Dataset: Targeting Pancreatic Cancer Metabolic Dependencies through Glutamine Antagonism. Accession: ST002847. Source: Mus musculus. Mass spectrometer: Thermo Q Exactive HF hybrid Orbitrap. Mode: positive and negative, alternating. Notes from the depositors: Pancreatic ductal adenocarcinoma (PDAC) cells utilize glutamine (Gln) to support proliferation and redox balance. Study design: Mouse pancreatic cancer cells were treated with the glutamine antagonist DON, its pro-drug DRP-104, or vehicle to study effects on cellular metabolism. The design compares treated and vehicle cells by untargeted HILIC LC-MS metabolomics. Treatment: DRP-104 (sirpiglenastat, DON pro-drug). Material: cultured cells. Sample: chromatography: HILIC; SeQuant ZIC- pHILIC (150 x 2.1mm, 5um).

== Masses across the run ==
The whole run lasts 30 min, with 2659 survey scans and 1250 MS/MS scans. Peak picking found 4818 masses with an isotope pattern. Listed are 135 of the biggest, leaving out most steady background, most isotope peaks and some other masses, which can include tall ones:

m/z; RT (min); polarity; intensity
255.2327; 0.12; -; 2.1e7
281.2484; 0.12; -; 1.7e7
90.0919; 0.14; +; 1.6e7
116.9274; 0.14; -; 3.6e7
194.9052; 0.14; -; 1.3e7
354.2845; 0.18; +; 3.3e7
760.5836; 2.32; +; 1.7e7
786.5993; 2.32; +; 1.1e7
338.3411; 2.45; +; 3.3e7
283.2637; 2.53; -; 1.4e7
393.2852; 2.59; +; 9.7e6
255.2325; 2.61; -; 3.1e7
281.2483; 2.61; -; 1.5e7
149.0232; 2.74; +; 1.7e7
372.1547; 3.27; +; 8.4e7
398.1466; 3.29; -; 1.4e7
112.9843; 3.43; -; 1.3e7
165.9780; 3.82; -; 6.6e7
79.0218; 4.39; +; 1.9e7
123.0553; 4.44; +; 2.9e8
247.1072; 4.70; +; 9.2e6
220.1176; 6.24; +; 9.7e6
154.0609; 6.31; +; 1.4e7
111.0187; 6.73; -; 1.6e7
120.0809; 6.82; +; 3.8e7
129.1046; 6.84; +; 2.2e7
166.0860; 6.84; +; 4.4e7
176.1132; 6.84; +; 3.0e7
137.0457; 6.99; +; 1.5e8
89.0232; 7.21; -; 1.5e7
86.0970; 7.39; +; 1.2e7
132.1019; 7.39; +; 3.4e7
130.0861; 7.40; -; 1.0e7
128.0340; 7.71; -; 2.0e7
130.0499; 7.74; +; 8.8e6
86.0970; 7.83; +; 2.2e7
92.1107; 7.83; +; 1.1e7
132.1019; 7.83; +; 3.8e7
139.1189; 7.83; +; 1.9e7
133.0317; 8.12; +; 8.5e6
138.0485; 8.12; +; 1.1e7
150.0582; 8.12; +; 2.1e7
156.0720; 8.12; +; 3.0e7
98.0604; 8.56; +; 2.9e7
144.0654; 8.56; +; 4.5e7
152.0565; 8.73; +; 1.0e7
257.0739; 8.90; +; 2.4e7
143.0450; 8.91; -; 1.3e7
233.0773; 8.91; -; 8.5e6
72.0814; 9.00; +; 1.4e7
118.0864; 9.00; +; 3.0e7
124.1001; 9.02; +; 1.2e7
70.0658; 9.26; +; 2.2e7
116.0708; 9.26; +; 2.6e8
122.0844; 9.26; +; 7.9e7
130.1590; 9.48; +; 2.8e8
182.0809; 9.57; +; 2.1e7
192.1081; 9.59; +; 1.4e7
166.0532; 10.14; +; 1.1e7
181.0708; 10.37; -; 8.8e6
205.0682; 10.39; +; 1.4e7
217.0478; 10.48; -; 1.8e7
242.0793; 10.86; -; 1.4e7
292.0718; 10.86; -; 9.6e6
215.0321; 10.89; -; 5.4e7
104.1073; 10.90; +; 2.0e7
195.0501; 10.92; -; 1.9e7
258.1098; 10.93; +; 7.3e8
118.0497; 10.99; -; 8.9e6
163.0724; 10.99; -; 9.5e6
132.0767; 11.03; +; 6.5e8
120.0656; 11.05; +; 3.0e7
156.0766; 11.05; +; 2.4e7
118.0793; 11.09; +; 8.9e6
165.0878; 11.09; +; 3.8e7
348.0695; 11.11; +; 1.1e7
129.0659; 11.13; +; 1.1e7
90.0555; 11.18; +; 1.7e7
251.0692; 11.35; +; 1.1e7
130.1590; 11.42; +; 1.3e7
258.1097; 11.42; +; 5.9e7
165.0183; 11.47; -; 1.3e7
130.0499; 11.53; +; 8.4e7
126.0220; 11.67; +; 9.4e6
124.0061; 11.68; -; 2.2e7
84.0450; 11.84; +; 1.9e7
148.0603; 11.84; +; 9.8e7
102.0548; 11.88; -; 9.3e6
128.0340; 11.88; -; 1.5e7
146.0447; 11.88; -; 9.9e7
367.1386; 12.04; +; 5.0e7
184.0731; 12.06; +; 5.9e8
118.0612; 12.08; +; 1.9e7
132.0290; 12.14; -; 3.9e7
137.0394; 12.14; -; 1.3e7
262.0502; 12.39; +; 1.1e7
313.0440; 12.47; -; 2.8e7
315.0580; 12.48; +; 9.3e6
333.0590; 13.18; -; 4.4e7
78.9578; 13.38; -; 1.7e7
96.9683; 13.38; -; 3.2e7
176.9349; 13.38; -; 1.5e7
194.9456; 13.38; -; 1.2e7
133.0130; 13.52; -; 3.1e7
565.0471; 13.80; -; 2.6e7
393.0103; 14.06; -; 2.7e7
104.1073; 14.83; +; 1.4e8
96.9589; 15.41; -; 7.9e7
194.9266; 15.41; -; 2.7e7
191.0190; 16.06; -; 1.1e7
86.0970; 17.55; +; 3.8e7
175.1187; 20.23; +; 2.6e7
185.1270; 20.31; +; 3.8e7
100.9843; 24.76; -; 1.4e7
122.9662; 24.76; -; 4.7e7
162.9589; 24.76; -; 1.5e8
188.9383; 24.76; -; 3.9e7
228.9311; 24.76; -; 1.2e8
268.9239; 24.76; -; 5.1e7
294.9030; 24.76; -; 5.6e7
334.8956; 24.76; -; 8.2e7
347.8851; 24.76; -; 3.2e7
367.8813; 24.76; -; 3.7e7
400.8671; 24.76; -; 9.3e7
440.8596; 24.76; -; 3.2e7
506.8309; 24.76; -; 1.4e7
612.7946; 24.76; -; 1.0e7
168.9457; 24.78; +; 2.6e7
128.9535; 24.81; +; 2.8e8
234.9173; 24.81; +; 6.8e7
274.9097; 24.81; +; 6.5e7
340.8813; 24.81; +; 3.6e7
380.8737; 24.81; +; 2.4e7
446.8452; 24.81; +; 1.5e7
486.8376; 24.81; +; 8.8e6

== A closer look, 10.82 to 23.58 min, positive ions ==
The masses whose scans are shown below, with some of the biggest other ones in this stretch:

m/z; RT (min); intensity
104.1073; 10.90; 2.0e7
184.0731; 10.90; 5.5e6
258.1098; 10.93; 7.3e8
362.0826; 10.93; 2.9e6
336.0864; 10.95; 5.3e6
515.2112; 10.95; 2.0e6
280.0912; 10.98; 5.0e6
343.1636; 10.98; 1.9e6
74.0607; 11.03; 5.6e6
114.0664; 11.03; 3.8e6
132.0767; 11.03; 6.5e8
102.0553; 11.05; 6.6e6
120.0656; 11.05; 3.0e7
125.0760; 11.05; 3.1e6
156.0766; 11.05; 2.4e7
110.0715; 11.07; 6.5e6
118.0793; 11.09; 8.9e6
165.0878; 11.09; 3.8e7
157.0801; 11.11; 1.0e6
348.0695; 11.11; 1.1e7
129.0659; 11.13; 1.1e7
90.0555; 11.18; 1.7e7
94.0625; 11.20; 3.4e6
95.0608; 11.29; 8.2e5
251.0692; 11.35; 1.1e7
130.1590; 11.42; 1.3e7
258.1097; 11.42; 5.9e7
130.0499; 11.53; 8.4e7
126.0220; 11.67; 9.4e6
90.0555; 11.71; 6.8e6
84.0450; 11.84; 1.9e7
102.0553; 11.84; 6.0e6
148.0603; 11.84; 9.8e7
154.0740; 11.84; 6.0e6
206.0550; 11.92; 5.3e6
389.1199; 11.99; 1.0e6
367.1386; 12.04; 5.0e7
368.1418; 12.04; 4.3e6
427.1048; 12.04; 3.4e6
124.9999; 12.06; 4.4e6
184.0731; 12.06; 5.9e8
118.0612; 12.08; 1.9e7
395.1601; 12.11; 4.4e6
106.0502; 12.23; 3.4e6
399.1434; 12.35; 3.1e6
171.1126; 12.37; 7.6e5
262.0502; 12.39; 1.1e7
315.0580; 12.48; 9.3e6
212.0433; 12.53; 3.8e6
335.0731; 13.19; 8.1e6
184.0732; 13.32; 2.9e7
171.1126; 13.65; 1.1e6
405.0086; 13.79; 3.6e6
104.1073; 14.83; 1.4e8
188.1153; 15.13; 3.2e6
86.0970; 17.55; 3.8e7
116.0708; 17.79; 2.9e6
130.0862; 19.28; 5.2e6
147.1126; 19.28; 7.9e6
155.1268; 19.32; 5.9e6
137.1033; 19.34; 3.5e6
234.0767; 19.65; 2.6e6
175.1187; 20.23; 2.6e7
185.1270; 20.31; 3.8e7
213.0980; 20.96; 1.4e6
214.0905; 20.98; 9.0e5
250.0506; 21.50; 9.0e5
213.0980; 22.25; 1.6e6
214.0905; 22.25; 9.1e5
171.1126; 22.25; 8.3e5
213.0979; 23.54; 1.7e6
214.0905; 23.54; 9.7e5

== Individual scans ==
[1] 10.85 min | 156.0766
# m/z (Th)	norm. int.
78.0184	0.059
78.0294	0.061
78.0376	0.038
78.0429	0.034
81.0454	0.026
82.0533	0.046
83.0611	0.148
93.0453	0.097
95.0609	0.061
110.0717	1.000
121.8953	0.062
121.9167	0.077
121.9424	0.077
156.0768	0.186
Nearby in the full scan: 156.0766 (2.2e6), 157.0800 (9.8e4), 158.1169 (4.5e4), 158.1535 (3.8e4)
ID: [M+H]+ of C6H9N3O2, probably histidine, NC(Cc1c[nH]cn1)C(=O)O. Likely class: Carboxylic acids and derivatives.
Peaks: 156.0768 = C6H10N3O2+ (precursor) | 110.0717 = C5H8N3+ histidine immonium | 95.0609 = C5H7N2+ (loss of CH3NO2) | 93.0453 = C5H5N2+ (loss of CH5NO2) | 83.0611 = C4H7N2+ from *Cc1c[nH]cn1
Candidates for C6H9N3O2 [M+H]+, with the chance of each: histidine, NC(Cc1c[nH]cn1)C(=O)O: 81% | none of these: 19%

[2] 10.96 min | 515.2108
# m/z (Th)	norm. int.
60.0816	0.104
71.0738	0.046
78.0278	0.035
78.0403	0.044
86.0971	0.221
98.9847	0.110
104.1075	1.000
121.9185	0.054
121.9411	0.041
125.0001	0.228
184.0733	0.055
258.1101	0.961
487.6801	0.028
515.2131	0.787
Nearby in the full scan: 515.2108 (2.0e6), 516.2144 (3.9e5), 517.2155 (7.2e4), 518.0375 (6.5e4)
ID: Composition C16H41N2O12P2+; not identified further. Likely class: Glycerophospholipids.
Peaks: 515.2131 = C16H41N2O12P2+ (precursor) | 258.1101 = C12H18O6+• | 184.0733 = C5H15NO4P+ | 125.0001 = C2H6O4P+ | 104.1075 = C5H14NO+ | 98.9847 = H4O4P+ | 86.0971 = C5H12N+ | 60.0816 = C3H10N+

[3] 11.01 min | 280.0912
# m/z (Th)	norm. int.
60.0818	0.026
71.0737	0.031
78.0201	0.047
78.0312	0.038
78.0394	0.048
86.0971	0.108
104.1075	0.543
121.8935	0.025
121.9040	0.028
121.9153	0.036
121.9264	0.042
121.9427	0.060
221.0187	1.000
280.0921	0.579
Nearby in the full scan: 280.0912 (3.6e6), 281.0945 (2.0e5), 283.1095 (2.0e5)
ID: C8H20NO6P, seen as [M+Na]+; assigned to Glycero-3-phosphocholine, C[N+](C)(C)CCOP(=O)([O-])OCC(O)CO. Likely class: Glycerophospholipids.
Peaks: 280.0921 = C8H20NNaO6P+ (precursor) | 221.0187 = C5H11NaO6P+ from *CCOP(=O)([O-])OCC(O)CO | 104.1075 = C5H14NO+ choline | 86.0971 = C5H12N+
Candidates for C8H20NO6P [M+Na]+, with the chance of each: Glycero-3-phosphocholine, C[N+](C)(C)CCOP(=O)([O-])OCC(O)CO: 96% | none of these: 4%

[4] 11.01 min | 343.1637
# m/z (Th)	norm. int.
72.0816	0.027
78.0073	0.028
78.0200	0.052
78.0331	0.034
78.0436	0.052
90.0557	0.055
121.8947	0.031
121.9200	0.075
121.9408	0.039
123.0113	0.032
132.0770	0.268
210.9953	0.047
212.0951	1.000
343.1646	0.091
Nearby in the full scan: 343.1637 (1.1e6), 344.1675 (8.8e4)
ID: Tentative formulas, best first: C19H23N2O4+ 0.09. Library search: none.

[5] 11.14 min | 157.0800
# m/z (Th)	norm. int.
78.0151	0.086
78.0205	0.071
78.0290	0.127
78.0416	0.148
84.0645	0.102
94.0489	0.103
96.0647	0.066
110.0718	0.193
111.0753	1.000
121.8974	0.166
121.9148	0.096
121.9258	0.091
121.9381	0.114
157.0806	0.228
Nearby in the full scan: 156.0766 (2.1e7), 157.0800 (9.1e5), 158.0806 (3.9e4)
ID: Mass differences fit CH2O2 to 111.0753. Formula: undetermined. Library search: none.

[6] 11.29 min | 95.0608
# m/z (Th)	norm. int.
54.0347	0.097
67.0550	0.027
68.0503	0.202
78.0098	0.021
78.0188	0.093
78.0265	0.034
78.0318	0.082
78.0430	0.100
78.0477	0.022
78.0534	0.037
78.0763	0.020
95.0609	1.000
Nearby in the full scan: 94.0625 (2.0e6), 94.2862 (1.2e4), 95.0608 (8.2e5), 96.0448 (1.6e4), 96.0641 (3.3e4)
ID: Composition C5H7N2+; not identified further.

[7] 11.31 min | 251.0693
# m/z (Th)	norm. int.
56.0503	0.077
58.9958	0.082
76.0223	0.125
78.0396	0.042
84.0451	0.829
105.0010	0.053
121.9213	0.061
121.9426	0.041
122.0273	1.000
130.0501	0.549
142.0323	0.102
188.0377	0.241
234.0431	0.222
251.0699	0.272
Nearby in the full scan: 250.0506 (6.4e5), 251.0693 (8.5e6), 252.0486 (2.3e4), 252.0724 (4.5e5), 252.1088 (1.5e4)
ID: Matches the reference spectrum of gamma-Glutamylcysteine. Formula C8H14N2O5S, ion [M+H]+, structure NC(CCC(=O)NC(CS)C(=O)O)C(=O)O. No standard was run, so an isomer is possible. Compound class: Carboxylic acids and derivatives.
Peaks: 251.0699 = C8H15N2O5S+ (precursor) | 188.0377 = C7H10NO3S+ (loss of CH5NO2) | 142.0323 = C6H8NOS+ | 130.0501 = C5H8NO3+ from *C(=O)CCC(N)C(=O)O | 122.0273 = C3H8NO2S+ | 105.0010 = C3H5O2S+ | 84.0451 = C4H6NO+ | 76.0223 = C2H6NS+

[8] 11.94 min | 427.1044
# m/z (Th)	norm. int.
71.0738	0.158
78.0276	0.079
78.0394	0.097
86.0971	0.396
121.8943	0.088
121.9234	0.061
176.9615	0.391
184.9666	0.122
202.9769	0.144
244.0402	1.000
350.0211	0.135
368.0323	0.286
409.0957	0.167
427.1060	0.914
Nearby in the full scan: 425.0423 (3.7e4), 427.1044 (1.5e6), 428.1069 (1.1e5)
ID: Mass differences fit H2O to 409.0957. Formula: undetermined. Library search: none.

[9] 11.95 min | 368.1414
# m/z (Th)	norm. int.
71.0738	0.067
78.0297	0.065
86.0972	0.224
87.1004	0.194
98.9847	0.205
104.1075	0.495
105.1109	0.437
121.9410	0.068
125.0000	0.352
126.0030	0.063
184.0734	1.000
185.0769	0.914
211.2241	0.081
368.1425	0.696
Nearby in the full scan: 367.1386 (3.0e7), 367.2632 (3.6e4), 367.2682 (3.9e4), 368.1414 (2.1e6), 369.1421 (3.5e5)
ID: Formula: undetermined. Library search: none.

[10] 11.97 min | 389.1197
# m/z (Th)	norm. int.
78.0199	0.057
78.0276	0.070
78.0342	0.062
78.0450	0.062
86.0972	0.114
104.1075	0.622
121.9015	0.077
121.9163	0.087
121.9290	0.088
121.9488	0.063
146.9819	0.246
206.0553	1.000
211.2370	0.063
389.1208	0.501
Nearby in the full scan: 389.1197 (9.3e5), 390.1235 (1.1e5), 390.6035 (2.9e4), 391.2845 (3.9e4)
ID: Formula: undetermined. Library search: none.

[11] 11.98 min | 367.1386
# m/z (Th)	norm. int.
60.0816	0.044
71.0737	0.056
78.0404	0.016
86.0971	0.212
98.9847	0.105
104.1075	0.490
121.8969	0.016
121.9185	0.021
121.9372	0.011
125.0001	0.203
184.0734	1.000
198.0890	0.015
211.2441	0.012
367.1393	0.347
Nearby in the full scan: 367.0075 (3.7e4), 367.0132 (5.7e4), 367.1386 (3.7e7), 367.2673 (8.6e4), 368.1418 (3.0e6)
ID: Composition C10H29N2O8P2+; not identified further. Another ion of the same compound would help confirm this.
Peaks: 367.1393 = C10H29N2O8P2+ (precursor) | 184.0734 = C5H15NO4P+ | 125.0001 = C2H6O4P+ | 104.1075 = C5H14NO+ | 98.9847 = H4O4P+ | 86.0971 = C5H12N+ | 60.0816 = C3H10N+

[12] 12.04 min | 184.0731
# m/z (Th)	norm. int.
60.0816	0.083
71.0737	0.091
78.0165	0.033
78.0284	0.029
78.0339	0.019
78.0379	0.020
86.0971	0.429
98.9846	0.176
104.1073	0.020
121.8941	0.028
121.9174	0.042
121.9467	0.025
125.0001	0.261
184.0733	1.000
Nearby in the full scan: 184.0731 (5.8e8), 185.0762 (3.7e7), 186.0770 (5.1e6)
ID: Composition C5H15NO4P+; not identified further.
Peaks: 184.0733 = C5H15NO4P+ (precursor) | 125.0001 = C2H6O4P+ (loss of C3H9N) | 104.1073 = C5H14NO+ (loss of HPO3) | 98.9846 = H4O4P+ (loss of C5H11N) | 86.0971 = C5H12N+ (loss of H3PO4) | 78.0339 = C5H4N+ | 60.0816 = C3H10N+

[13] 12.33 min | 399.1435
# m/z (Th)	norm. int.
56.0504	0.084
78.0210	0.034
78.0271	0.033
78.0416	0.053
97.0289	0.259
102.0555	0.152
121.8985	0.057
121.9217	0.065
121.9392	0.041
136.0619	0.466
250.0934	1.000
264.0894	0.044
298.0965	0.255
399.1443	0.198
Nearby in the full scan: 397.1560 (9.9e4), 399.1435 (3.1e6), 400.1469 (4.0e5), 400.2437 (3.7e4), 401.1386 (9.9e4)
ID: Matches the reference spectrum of S-adenosyl-L-methionine. Formula C15H22N6O5S, ion [M+H]+, structure C[S+](CCC(N)C(=O)[O-])CC1OC(n2cnc3c(N)ncnc32)C(O)C1O. Belongs to Nucleosides, nucleotides, and analogues > 5-deoxyribonucleosides.
Peaks: 399.1443 = C15H23N6O5S+ (precursor) | 264.0894 = C14H10N5O+ | 102.0555 = C4H8NO2+ | 97.0289 = C5H5O2+ | 56.0504 = C3H6N+

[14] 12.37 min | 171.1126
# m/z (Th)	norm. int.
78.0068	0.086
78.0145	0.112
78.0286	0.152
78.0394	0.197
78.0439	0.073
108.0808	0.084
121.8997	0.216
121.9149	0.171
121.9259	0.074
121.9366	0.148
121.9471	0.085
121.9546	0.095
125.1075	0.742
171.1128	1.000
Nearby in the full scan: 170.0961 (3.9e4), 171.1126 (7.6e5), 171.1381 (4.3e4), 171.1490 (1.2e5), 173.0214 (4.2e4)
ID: Likely formula C8H14N2O2 ([M+H]+, ion C8H15N2O2+).

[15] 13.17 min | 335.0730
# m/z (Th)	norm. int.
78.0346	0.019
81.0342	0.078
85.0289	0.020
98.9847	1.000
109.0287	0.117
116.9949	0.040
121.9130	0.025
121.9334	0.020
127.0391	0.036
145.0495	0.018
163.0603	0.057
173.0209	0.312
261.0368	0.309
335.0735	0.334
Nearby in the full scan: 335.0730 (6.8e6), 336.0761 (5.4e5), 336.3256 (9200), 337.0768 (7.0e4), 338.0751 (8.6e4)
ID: Likely formula C9H19O11P ([M+H]+, ion C9H20O11P+). Likely class: Glycerophospholipids.
Peaks: 335.0735 = C9H20O11P+ (precursor) | 173.0209 = C3H10O6P+ | 163.0603 = C6H11O5+ | 109.0287 = C6H5O2+ | 98.9847 = H4O4P+ | 81.0342 = C5H5O+
Candidates for C9H19O11P [M+H]+, with the chance of each: Glycerylphosphoinositol, O=P(O)(OCC(O)CO)OC1C(O)C(O)C(O)C(O)C1O: 39% | O=P(O)(OCC(O)CO)OC1OC(CO)C(O)C(O)C1O: 4% | O=P(O)(OC(CO)CO)OC1C(O)C(O)C(O)C(O)C1O (in silico): 3% | none of these: 54%

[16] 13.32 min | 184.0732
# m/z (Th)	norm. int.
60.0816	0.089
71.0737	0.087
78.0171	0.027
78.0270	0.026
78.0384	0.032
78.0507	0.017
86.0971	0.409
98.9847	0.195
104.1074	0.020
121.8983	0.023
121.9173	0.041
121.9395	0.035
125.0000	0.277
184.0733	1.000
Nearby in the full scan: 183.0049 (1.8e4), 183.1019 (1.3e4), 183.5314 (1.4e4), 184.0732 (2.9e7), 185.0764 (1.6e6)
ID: Composition C5H15NO4P+; not identified further.
Peaks: 184.0733 = C5H15NO4P+ (precursor) | 125.0000 = C2H6O4P+ (loss of C3H9N) | 104.1074 = C5H14NO+ (loss of HPO3) | 98.9847 = H4O4P+ (loss of C5H11N) | 86.0971 = C5H12N+ (loss of H3PO4) | 60.0816 = C3H10N+

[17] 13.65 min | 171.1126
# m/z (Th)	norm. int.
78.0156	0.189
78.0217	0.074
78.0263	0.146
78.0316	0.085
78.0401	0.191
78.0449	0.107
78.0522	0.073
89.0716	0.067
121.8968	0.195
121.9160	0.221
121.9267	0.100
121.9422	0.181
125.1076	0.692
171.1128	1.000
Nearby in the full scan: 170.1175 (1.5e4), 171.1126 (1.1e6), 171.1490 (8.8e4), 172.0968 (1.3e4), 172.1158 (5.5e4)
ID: Likely formula C8H14N2O2 ([M+H]+, ion C8H15N2O2+).

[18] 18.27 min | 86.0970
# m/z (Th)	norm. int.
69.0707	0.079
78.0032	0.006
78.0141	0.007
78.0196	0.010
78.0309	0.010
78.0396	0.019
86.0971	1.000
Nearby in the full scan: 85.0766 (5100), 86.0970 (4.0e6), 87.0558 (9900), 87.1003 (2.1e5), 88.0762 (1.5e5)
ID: Composition C5H12N+; not identified further.
Peaks: 86.0971 = C5H12N+ (precursor) | 69.0707 = C5H9+ (loss of NH3)

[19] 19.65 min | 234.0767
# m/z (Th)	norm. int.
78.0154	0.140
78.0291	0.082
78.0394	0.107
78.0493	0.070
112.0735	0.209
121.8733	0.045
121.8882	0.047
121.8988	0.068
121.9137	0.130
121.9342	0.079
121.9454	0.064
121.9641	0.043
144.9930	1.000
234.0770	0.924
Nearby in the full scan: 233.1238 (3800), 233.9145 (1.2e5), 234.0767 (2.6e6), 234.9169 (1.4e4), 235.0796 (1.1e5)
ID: Composition C7H17NNaO4S+; not identified further. Likely class: Organic sulfonic acids and derivatives. Another ion of the same compound would help confirm this.
Peaks: 234.0770 = C7H17NNaO4S+ (precursor) | 144.9930 = C3H6NaO3S+ (loss of C4H11NO) | 112.0735 = C4H11NNaO+

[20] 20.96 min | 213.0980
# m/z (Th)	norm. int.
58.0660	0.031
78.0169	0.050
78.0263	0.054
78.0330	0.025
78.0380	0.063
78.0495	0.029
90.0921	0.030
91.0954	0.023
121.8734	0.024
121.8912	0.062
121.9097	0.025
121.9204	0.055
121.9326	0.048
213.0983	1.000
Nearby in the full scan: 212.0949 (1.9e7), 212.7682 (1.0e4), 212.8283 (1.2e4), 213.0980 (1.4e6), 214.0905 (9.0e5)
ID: Composition C7H18NO4S+; not identified further. What was isolated is the M+1 isotope of that ion.

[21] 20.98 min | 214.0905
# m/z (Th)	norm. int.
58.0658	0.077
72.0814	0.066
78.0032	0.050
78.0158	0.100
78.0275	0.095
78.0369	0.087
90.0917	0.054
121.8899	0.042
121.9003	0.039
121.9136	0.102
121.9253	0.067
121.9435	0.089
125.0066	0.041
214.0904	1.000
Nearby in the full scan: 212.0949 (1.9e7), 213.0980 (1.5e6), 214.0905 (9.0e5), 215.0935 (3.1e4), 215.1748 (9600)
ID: Formula: undetermined. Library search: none.

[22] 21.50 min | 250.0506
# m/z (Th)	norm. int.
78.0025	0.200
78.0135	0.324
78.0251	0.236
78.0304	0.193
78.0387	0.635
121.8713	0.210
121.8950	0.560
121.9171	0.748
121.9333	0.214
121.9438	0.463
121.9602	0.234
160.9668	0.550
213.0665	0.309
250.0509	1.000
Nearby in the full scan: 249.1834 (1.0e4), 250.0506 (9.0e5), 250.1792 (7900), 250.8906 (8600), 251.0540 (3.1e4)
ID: Reads as inorganic or metal-containing ion. A better scan would help confirm this.

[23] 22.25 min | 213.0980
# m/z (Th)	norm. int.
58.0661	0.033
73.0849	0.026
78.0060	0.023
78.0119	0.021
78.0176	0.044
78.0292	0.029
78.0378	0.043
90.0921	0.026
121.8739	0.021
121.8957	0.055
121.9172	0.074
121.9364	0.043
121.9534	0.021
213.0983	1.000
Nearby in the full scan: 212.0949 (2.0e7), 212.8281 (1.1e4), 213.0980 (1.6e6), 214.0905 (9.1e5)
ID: Composition C7H18NO4S+; not identified further. What was isolated is the M+1 isotope of that ion.

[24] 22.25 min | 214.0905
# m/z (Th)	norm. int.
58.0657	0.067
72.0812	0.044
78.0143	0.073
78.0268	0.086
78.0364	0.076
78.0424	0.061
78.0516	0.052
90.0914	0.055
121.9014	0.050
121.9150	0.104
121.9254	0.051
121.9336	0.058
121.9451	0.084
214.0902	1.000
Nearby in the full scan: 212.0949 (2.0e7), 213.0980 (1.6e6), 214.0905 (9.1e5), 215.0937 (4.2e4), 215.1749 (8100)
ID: Formula: undetermined. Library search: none.

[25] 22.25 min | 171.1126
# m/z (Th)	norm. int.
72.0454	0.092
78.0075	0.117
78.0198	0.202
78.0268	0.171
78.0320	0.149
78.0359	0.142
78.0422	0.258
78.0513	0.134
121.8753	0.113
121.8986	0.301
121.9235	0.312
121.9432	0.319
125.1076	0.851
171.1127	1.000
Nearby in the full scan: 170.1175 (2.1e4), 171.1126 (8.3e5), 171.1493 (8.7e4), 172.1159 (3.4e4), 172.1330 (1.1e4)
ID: Likely formula C8H14N2O2 ([M+H]+, ion C8H15N2O2+).

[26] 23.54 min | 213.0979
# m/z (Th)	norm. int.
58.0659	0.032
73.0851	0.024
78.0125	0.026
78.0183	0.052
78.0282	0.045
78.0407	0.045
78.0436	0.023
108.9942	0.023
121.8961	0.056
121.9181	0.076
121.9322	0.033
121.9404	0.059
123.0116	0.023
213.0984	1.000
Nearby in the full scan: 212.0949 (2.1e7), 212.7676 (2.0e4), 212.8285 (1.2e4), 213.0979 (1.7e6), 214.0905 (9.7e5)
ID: Composition C7H18NO4S+; not identified further. What was isolated is the M+1 isotope of that ion.

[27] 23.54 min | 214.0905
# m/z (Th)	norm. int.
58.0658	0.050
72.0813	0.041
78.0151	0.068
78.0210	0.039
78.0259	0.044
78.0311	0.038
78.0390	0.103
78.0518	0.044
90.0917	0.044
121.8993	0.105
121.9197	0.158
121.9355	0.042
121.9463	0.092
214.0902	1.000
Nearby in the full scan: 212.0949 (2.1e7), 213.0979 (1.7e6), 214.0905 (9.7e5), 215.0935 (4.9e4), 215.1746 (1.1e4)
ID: Formula: undetermined. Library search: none.

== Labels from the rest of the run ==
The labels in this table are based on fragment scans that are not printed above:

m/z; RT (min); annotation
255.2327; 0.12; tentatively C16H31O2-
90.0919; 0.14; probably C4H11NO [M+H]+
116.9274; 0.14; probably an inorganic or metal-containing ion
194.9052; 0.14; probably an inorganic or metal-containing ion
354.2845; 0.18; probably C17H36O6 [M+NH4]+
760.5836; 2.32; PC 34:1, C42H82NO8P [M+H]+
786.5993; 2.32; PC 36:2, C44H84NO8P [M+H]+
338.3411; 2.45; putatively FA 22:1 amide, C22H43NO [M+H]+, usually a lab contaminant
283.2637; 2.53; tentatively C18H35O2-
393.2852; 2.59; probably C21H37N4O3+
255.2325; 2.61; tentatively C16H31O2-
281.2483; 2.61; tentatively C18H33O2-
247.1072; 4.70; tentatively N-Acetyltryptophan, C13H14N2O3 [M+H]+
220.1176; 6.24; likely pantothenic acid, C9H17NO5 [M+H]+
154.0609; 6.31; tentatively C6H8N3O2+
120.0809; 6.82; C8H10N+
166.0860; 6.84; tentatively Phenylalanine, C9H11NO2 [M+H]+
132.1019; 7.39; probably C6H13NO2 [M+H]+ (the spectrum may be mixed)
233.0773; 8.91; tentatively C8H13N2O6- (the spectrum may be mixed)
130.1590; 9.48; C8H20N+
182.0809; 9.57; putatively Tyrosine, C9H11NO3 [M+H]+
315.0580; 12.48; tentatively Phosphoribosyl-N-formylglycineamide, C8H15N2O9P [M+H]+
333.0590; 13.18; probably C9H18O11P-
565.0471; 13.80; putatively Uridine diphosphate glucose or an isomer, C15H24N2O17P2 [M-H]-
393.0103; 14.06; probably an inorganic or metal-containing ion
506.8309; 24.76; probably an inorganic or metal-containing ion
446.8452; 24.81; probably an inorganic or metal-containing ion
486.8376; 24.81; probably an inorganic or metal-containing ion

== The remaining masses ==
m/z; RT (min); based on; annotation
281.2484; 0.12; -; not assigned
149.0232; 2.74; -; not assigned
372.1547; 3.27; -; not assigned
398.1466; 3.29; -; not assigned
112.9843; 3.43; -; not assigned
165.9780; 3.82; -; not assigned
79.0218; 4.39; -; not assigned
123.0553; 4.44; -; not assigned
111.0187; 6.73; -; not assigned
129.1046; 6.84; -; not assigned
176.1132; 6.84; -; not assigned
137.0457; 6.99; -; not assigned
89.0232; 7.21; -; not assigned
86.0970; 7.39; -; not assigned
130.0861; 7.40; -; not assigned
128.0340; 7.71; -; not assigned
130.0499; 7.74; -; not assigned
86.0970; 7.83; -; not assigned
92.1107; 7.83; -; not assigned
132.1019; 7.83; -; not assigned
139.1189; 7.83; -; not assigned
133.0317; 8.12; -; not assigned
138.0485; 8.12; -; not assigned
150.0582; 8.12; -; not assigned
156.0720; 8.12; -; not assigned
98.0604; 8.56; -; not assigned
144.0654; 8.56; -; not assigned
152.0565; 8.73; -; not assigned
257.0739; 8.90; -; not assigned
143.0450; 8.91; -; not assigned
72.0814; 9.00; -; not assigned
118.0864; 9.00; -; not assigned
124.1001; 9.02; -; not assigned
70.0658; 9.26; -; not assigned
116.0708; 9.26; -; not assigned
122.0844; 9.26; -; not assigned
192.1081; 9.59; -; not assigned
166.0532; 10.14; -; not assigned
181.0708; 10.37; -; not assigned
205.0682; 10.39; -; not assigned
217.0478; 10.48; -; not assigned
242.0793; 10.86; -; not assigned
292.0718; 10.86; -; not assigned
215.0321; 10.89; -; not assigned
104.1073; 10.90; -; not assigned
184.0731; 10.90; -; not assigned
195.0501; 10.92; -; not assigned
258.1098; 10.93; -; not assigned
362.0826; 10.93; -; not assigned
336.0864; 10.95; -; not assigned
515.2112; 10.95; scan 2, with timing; probably [2M+H]+ of the molecule that gives 280.0912 (Glycero-3-phosphocholine)
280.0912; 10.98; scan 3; Glycero-3-phosphocholine, C8H20NO6P [M+Na]+
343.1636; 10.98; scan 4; not assigned
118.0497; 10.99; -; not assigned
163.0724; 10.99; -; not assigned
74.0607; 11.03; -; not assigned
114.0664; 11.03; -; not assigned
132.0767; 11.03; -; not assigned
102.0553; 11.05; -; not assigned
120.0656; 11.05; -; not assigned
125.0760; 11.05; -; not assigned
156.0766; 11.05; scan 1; likely histidine, C6H9N3O2 [M+H]+
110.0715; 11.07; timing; probably an in-source fragment of the molecule that gives 156.0766 (likely histidine)
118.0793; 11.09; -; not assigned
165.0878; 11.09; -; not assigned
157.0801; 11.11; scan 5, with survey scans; probably an isotope peak of 156.0766
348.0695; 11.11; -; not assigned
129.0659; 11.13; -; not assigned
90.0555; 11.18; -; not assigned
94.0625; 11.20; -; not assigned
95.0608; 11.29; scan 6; probably C5H7N2+
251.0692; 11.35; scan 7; putatively gamma-Glutamylcysteine, C8H14N2O5S [M+H]+
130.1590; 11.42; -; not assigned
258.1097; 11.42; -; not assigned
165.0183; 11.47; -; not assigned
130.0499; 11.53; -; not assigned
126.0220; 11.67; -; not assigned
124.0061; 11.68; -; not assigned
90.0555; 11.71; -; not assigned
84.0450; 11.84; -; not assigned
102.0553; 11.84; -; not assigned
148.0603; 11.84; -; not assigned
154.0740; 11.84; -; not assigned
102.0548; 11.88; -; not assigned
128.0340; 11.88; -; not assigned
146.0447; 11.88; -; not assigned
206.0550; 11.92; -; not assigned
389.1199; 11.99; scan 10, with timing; probably [2M+Na]+ of the molecule that gives 184.0731 (C5H14NO4P)
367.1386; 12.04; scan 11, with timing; probably [2M+H]+ of the molecule that gives 184.0731 (C5H14NO4P)
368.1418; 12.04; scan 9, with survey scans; probably an isotope peak of 367.1386
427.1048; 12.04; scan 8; not assigned
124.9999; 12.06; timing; probably an in-source fragment of the molecule that gives 184.0731 (C5H14NO4P)
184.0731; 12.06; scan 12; C5H15NO4P+, which with 367.1386, 389.1199 and 124.9999 fits [M+H]+ of C5H14NO4P
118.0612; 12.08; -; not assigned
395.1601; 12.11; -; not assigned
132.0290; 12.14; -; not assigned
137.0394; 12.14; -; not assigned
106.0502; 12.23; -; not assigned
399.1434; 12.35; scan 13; putatively S-adenosyl-L-methionine, C15H22N6O5S [M+H]+
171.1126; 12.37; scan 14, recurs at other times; probably C8H14N2O2 [M+H]+ (perhaps background, or a peak's tail)
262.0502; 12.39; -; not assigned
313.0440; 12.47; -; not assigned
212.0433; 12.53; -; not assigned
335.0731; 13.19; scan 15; probably C9H19O11P [M+H]+
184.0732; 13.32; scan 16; C5H15NO4P+
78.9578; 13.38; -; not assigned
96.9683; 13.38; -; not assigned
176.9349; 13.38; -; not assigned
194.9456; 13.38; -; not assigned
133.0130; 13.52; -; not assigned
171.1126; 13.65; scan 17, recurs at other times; probably C8H14N2O2 [M+H]+ (perhaps background, or a peak's tail)
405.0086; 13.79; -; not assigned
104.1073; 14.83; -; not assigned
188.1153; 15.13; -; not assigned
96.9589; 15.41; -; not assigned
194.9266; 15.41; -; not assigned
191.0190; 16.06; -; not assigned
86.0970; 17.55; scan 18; C5H12N+
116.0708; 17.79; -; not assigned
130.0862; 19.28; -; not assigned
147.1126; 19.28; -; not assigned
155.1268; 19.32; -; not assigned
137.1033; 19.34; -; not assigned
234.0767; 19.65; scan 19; probably C7H17NNaO4S+
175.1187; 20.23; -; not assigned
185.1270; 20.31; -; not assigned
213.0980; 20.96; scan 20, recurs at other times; perhaps an isotope peak of C7H18NO4S+ (perhaps background, or a peak's tail)
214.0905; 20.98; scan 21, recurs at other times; not assigned (perhaps background, or a peak's tail)
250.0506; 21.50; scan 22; probably an inorganic or metal-containing ion
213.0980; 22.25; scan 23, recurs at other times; perhaps an isotope peak of C7H18NO4S+ (perhaps background, or a peak's tail)
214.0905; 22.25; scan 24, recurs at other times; not assigned (perhaps background, or a peak's tail)
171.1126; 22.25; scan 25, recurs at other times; probably C8H14N2O2 [M+H]+ (perhaps background, or a peak's tail)
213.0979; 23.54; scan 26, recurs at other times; perhaps an isotope peak of C7H18NO4S+ (perhaps background, or a peak's tail)
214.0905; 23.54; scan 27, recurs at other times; not assigned (perhaps background, or a peak's tail)
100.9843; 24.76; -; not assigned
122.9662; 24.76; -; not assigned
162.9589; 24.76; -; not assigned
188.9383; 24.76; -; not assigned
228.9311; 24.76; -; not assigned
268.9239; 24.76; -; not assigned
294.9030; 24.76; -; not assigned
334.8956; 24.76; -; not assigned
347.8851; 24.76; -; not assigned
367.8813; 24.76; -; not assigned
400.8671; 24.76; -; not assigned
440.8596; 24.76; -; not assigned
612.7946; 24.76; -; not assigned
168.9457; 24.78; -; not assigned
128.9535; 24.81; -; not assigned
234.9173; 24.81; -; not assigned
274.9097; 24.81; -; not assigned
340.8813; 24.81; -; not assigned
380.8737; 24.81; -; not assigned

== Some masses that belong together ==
- At 10.98 min, 2 masses probably come from one molecule, Glycero-3-phosphocholine (C8H20NO6P): 280.0912 [M+Na]+ and 515.2112 [2M+H]+.
- At 11.05 min, 2 masses probably come from one molecule, likely histidine (C6H9N3O2): 156.0766 [M+H]+ and 110.0715 fragment.
- At 12.06 min, 4 masses probably come from one molecule, C5H14NO4P: 184.0731 [M+H]+, 367.1386 [2M+H]+, 389.1199 [2M+Na]+ and 124.9999 fragment.